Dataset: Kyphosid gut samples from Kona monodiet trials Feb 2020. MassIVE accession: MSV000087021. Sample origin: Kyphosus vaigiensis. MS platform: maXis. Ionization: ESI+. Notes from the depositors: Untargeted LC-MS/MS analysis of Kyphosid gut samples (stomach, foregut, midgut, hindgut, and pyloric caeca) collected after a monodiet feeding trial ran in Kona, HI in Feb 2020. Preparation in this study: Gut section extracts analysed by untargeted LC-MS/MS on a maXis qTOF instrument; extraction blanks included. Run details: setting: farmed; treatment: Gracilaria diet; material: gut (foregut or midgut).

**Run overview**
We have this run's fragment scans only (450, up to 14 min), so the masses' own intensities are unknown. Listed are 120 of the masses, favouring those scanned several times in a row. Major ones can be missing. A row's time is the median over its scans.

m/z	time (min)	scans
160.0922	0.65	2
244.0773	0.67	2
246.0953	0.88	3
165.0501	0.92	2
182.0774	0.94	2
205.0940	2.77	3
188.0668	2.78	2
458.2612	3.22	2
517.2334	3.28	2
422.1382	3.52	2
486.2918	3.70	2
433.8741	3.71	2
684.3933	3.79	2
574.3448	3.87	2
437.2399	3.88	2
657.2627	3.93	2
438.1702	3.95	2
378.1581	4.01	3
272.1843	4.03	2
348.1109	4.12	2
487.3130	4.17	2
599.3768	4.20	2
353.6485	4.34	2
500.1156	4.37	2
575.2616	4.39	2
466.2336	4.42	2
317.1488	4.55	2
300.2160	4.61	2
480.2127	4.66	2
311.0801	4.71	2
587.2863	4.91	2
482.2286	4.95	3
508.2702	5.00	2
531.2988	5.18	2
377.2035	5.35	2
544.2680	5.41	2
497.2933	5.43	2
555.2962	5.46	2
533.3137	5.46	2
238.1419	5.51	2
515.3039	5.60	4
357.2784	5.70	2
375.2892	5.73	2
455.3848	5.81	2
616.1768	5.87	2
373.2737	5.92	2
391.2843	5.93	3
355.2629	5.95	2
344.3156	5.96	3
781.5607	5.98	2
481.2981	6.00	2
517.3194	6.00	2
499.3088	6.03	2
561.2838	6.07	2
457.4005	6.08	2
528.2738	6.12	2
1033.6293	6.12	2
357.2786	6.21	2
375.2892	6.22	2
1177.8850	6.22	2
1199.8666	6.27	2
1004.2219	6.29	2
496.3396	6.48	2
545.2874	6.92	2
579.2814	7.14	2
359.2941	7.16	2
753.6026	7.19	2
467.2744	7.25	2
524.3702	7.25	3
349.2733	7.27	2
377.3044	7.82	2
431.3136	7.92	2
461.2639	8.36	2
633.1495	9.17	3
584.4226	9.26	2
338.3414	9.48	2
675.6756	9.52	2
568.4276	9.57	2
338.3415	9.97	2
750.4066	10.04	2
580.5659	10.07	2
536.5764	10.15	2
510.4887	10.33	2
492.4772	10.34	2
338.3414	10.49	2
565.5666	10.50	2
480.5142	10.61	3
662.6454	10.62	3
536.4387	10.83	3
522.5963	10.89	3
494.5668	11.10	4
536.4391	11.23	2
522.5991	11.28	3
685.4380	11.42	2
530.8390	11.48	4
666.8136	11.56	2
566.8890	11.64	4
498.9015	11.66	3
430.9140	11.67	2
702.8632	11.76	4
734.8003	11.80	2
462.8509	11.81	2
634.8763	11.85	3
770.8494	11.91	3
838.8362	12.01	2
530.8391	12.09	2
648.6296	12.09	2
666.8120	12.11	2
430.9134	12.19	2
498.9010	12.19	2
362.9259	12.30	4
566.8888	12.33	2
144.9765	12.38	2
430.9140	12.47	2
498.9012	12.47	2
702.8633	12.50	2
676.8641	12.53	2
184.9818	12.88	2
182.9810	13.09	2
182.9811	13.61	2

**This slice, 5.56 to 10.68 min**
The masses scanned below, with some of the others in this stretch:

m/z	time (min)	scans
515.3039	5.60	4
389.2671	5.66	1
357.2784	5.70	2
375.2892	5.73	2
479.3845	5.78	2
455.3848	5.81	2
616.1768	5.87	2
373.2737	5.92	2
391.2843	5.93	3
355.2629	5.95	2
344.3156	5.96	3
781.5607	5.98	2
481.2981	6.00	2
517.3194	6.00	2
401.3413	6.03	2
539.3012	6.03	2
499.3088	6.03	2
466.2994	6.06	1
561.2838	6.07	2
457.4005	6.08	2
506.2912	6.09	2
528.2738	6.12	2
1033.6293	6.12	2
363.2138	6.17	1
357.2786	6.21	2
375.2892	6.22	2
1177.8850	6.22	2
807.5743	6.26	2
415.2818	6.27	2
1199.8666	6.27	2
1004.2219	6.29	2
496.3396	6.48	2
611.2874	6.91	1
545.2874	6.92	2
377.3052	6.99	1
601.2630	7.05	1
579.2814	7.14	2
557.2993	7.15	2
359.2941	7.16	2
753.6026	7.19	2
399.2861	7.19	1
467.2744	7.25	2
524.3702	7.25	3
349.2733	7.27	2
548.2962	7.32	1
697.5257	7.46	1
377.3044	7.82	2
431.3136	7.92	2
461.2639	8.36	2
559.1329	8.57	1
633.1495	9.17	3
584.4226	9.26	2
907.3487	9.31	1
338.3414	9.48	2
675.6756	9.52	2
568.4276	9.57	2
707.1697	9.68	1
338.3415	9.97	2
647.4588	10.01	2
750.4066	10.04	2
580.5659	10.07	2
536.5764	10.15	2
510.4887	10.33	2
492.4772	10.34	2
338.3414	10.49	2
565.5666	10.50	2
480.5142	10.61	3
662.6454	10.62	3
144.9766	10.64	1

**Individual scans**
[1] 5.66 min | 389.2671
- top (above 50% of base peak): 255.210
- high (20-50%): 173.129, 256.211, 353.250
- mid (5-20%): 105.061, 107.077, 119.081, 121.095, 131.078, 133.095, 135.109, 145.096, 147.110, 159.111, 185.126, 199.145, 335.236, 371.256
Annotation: Ion formula probably C24H37O4+. Much of the strong signal is not assigned to this ion.

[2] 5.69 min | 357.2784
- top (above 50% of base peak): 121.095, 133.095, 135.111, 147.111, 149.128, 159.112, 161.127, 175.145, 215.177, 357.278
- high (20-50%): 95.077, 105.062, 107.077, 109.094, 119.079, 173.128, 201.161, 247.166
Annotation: Composition C24H37O2+; not identified further. Much of the strong signal is not assigned to this ion.

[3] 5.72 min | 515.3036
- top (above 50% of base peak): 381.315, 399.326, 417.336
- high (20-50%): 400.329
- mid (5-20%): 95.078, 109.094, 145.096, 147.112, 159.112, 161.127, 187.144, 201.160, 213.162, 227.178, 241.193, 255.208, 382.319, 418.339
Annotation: Composition C27H47O7S+; not identified further. A better scan would help confirm this.

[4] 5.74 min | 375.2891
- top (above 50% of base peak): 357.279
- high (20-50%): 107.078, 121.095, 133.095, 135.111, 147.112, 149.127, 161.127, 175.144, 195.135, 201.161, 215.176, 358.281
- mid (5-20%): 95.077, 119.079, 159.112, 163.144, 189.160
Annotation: C24H39O3+; most likely C24H38O3 as [M+H]+. No structure assigned. Much of the strong signal is not assigned to this ion.

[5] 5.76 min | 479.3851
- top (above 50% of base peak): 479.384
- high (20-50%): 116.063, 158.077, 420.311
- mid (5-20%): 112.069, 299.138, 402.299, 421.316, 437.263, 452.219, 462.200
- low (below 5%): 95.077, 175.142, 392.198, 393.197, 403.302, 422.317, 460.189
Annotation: Ion formula probably C28H51N2O4+. A better scan would help confirm this.

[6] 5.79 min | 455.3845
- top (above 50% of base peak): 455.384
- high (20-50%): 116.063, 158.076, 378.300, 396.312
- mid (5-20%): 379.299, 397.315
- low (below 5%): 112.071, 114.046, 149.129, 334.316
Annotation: Composition C26H51N2O4+; not identified further. Likely class: Carboxylic acids and derivatives. A better scan would help confirm this.
Peak formulas, by exact mass: 114.046: C9H6+•; 116.063: C9H8+•; 149.129: C6H17N2O2+; 378.300: C23H40NO3+; 396.312: C23H42NO4+ loss of C3H9N; 455.384: C26H51N2O4+ (precursor)

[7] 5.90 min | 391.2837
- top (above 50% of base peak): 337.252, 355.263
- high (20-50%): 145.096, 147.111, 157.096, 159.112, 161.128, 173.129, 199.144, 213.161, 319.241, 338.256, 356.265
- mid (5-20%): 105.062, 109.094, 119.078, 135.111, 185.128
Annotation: Composition C24H39O4+; not identified further. May be an in-source fragment. Much of the strong signal is not assigned to this ion.

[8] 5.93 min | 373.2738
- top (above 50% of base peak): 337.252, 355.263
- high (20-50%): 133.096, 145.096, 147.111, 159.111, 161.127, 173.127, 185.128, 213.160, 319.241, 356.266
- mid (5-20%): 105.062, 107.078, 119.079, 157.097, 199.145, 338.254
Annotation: Composition C24H37O3+; not identified further. May be an in-source fragment. Much of the strong signal is not assigned to this ion.

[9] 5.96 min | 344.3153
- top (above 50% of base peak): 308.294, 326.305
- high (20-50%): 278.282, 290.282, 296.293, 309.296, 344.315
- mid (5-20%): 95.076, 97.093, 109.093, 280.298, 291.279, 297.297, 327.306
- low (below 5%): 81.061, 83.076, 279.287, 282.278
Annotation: Precursor loses H2O to 326.305, 2 H2O to 308.294. No confident formula. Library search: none.

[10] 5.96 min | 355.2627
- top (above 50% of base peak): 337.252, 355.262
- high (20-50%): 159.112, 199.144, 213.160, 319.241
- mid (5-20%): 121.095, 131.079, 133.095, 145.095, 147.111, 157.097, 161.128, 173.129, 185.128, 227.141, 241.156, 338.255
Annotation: Composition C24H35O2+; not identified further. Much of the strong signal is not assigned to this ion.

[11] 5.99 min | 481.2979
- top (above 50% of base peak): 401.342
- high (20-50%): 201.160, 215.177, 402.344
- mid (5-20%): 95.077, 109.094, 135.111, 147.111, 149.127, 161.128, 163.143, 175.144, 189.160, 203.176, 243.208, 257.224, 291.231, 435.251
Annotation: Ion formula probably C27H45O5S+. Another ion of the same compound would help confirm this. Much of the strong signal is not assigned to this ion.

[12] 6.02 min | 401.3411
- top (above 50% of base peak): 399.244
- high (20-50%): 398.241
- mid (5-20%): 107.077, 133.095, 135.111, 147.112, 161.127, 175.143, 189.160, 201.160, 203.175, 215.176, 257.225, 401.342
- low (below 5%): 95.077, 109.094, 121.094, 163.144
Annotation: Composition C27H45O2+; not identified further. A better scan would help confirm this. Much of the strong signal is not assigned to this ion.

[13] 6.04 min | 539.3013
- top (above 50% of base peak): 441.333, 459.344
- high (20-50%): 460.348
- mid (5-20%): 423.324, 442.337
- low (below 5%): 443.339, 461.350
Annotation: C27H48NaO7S+; most likely C27H48O7S as [M+Na]+. No structure assigned.
Peak formulas, by exact mass: 441.333: C27H46NaO3+ loss of H2O4S; 459.344: C27H48NaO4+ loss of SO3

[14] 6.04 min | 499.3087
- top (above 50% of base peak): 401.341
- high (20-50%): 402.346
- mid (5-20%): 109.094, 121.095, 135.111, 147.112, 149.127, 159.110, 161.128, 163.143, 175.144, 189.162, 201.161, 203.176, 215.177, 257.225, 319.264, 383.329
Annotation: Ion formula probably C27H47O6S+.

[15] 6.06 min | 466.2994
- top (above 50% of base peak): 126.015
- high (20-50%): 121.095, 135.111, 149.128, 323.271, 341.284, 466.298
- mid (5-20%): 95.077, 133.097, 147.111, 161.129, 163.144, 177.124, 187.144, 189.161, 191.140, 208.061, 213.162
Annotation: Ion formula probably C26H44NO4S+. A better scan would help confirm this. Much of the strong signal is not assigned to this ion.

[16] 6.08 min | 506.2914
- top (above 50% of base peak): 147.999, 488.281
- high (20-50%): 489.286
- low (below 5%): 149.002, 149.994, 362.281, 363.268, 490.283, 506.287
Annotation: [M+Na]+ of C26H45NO5S; a weak lead is Taurolithocholic acid, CC(CCC(=O)NCCS(=O)(=O)O)C1CCC2C3CCC4CC(O)CCC4(C)C3CCC12C or something close to it. A better scan would help confirm this.
Possible structures for C26H45NO5S [M+Na]+ (probability): 5% CC(CCC(=O)NCCS(=O)(=O)O)C1CCC2C3C(O)CC4CCCCC4(C)C3CCC12C; 5% Taurolithocholic acid, CC(CCC(=O)NCCS(=O)(=O)O)C1CCC2C3CCC4CC(O)CCC4(C)C3CCC12C; 90% not listed
Peak formulas, by exact mass: 488.281: C26H43NNaO4S+ loss of H2O; 506.287: C26H45NNaO5S+ (precursor)

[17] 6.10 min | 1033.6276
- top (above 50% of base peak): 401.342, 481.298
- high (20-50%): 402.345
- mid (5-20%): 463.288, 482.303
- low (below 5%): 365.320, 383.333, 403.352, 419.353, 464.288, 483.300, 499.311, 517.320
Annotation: Ion formula probably C54H97O14S2+. Likely class: Steroids and steroid derivatives.
Peak formulas, by exact mass: 401.342: C27H45O2+; 481.298: C27H45O5S+

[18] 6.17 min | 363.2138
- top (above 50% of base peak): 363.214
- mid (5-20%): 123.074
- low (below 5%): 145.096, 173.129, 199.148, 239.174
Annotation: Ion formula probably C19H32NaO5+. A better scan would help confirm this.

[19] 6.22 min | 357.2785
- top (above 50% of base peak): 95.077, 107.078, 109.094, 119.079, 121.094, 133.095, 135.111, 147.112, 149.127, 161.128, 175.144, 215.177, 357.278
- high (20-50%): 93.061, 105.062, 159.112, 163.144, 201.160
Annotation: Composition C24H37O2+; not identified further. May be an in-source fragment. Much of the strong signal is not assigned to this ion.

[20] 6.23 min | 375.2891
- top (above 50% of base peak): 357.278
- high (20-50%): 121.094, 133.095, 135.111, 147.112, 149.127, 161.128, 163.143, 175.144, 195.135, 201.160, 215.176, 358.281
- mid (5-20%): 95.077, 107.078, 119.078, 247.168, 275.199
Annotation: Composition C24H39O3+; not identified further. Much of the strong signal is not assigned to this ion.

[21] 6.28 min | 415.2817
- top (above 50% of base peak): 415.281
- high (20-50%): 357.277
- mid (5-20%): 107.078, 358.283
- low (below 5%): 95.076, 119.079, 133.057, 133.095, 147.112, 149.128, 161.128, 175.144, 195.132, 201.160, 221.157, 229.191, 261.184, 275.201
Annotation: Composition C24H40NaO4+; not identified further. May be an in-source fragment.

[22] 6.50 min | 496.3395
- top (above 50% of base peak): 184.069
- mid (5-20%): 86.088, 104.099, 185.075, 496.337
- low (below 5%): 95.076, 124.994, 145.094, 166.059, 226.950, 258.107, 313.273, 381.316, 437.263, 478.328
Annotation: Composition C24H51NO7P+; not identified further.

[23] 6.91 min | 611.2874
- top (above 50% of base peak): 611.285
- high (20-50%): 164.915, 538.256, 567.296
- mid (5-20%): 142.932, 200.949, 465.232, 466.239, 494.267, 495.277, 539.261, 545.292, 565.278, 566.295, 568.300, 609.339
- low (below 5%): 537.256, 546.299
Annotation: Ion formula probably C35H39N4O6+. A better scan would help confirm this.

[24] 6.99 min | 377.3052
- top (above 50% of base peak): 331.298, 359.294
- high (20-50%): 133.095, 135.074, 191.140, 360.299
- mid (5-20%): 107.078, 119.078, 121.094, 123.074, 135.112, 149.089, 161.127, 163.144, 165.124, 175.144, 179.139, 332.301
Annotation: C24H41O3+; most likely C24H40O3 as [M+H]+. No structure assigned. Much of the strong signal is not assigned to this ion.

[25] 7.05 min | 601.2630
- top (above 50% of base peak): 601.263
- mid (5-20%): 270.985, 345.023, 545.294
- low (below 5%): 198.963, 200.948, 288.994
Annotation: Ion formula probably C30H42NaO11+. A better scan would help confirm this.
Peak formulas, by exact mass: 345.023: C14H10NaO9+; 601.263: C30H42NaO11+ (precursor)

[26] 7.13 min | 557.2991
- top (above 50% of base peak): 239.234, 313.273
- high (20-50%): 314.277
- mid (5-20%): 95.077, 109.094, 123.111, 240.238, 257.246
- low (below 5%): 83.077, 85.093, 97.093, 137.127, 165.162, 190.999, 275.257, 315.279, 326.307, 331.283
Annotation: Composition C25H49O11S+; not identified further. A better scan would help confirm this.

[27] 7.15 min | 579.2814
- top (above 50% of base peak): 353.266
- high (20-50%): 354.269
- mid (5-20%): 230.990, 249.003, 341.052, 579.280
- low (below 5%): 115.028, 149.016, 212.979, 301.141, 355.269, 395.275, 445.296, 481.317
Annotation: Probably SQMG 16:0, C25H48O11S, as [M+Na]+.
Peak formulas, by exact mass: 341.052: C9H18NaO10S+; 353.266: C19H38NaO4+; 579.280: C25H48NaO11S+ (precursor)

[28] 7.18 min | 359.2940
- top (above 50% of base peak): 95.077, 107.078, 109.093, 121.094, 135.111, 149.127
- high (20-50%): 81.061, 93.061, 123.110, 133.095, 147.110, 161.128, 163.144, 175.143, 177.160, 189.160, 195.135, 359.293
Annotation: Composition C24H39O2+; not identified further. Much of the strong signal is not assigned to this ion.

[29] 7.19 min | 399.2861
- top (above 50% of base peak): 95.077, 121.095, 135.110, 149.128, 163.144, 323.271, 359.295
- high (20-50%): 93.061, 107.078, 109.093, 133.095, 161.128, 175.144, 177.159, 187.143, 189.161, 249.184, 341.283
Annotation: Composition C24H40NaO3+; not identified further. Much of the strong signal is not assigned to this ion.

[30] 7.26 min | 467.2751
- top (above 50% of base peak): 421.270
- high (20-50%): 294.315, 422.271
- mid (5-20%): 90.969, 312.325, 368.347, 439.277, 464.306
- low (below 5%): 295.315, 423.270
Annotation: Ion formula probably C22H44O8P+. A better scan would help confirm this.
Peak formulas, by exact mass: 421.270: C21H42O6P+ loss of CH2O2

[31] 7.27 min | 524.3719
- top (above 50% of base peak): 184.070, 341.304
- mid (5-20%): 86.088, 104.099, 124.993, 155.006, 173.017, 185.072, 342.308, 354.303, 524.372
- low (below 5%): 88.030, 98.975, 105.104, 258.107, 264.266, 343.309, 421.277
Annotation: Composition C26H55NO7P+; not identified further. A better scan would help confirm this.

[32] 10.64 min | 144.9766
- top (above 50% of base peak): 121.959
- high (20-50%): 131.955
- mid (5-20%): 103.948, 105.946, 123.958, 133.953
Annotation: Likely inorganic or metal-containing ion.

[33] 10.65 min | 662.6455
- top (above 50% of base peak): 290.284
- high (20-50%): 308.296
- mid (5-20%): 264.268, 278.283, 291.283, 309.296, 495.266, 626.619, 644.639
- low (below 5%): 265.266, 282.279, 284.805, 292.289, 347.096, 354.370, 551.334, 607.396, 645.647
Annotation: A weak lead: Cer 43:2;O2, C43H83NO3, [M+H]+.
Peak formulas, by exact mass: 264.268: C18H34N+; 278.283: C19H36N+; 290.284: C20H36N+; 308.296: C20H38NO+

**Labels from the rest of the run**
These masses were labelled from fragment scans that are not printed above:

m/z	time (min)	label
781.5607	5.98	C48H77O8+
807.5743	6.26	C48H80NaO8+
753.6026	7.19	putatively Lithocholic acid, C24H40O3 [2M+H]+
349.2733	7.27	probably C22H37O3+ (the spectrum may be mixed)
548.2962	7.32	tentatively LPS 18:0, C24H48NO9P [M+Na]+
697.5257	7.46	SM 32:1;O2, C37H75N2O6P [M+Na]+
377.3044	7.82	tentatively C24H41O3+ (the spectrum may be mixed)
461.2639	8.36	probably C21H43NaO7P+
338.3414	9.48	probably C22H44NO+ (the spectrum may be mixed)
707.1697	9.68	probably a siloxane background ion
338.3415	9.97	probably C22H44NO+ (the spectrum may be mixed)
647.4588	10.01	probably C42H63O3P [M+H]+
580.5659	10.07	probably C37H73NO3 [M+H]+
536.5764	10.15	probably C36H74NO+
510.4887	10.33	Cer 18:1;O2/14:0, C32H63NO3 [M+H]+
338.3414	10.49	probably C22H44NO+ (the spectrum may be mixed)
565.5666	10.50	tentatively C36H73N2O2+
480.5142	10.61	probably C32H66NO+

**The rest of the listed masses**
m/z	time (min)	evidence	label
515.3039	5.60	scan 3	probably C27H47O7S+
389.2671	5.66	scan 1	tentatively C24H37O4+ (the spectrum may be mixed)
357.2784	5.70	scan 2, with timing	probably [M+H-H2O]+ of the molecule that gives 375.2892 (C24H38O3)
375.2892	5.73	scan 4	probably C24H38O3 [M+H]+ (the spectrum may be mixed)
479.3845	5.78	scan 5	tentatively C28H51N2O4+
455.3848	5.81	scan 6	probably C26H51N2O4+
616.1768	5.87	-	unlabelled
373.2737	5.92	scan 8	probably C24H37O3+ (the spectrum may be mixed)
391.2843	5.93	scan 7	probably C24H39O4+ (the spectrum may be mixed)
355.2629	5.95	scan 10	probably C24H35O2+ (the spectrum may be mixed)
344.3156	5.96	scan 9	unlabelled
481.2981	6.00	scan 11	tentatively C27H45O5S+ (the spectrum may be mixed)
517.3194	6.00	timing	probably [M+H]+ of the molecule that gives 539.3012 (C27H48O7S)
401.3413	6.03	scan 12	probably C27H45O2+ (the spectrum may be mixed)
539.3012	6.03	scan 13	probably C27H48O7S [M+Na]+
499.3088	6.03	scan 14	tentatively C27H47O6S+
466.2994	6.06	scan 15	tentatively C26H44NO4S+ (the spectrum may be mixed)
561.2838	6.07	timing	probably [M+2Na-H]+ of the molecule that gives 539.3012 (C27H48O7S)
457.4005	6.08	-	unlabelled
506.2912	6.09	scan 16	tentatively Taurolithocholic acid or an isomer, C26H45NO5S [M+Na]+
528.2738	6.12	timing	probably [M+2Na-H]+ of the molecule that gives 506.2912 (tentatively Taurolithocholic acid or an isomer)
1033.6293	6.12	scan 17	tentatively C54H97O14S2+
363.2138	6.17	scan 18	tentatively C19H32NaO5+
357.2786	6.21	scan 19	probably C24H37O2+ (the spectrum may be mixed)
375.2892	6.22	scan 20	probably C24H39O3+ (the spectrum may be mixed)
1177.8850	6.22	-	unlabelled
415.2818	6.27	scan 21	probably C24H40NaO4+
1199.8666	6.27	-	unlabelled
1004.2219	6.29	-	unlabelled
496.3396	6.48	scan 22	probably C24H51NO7P+
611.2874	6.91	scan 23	tentatively C35H39N4O6+
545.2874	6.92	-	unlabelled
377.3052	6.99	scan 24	probably C24H40O3 [M+H]+ (the spectrum may be mixed)
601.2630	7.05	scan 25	tentatively C30H42NaO11+
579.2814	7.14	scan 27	likely SQMG 16:0, C25H48O11S [M+Na]+
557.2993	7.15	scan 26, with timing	probably [M+H]+ of the molecule that gives 579.2814 (likely SQMG 16:0)
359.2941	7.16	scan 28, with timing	probably [M+H-H2O]+ of the molecule that gives 753.6026 (putatively Lithocholic acid)
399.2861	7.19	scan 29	probably C24H40NaO3+ (the spectrum may be mixed)
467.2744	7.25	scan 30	tentatively C22H44O8P+
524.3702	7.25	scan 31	probably C26H55NO7P+
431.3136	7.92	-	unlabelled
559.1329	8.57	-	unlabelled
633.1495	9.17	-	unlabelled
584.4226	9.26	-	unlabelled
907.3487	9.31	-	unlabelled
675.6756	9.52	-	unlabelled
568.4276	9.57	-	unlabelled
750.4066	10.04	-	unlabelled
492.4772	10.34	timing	probably [M+H-H2O]+ of the molecule that gives 510.4887 (Cer 18:1;O2/14:0)
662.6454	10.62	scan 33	tentatively Cer 43:2;O2, C43H83NO3 [M+H]+
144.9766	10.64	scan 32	probably an inorganic or metal-containing ion

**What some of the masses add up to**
- At 5.73 min, 2 masses probably come from one molecule, C24H38O3: 375.2892 [M+H]+ and 357.2784 [M+H-H2O]+.
- At 6.03 min, 3 masses probably come from one molecule, C27H48O7S: 539.3012 [M+Na]+, 517.3194 [M+H]+ and 561.2838 [M+2Na-H]+.
- At 6.09 min, 2 masses probably come from one molecule, tentatively Taurolithocholic acid or an isomer (C26H45NO5S): 506.2912 [M+Na]+ and 528.2738 [M+2Na-H]+.
- At 7.14 min, 2 masses probably come from one molecule, likely SQMG 16:0 (C25H48O11S): 579.2814 [M+Na]+ and 557.2993 [M+H]+.
- At 7.19 min, 2 masses probably come from one molecule, putatively Lithocholic acid (C24H40O3): 753.6026 [2M+H]+ and 359.2941 [M+H-H2O]+.
- At 10.33 min, 2 masses probably come from one molecule, Cer 18:1;O2/14:0 (C32H63NO3): 510.4887 [M+H]+ and 492.4772 [M+H-H2O]+.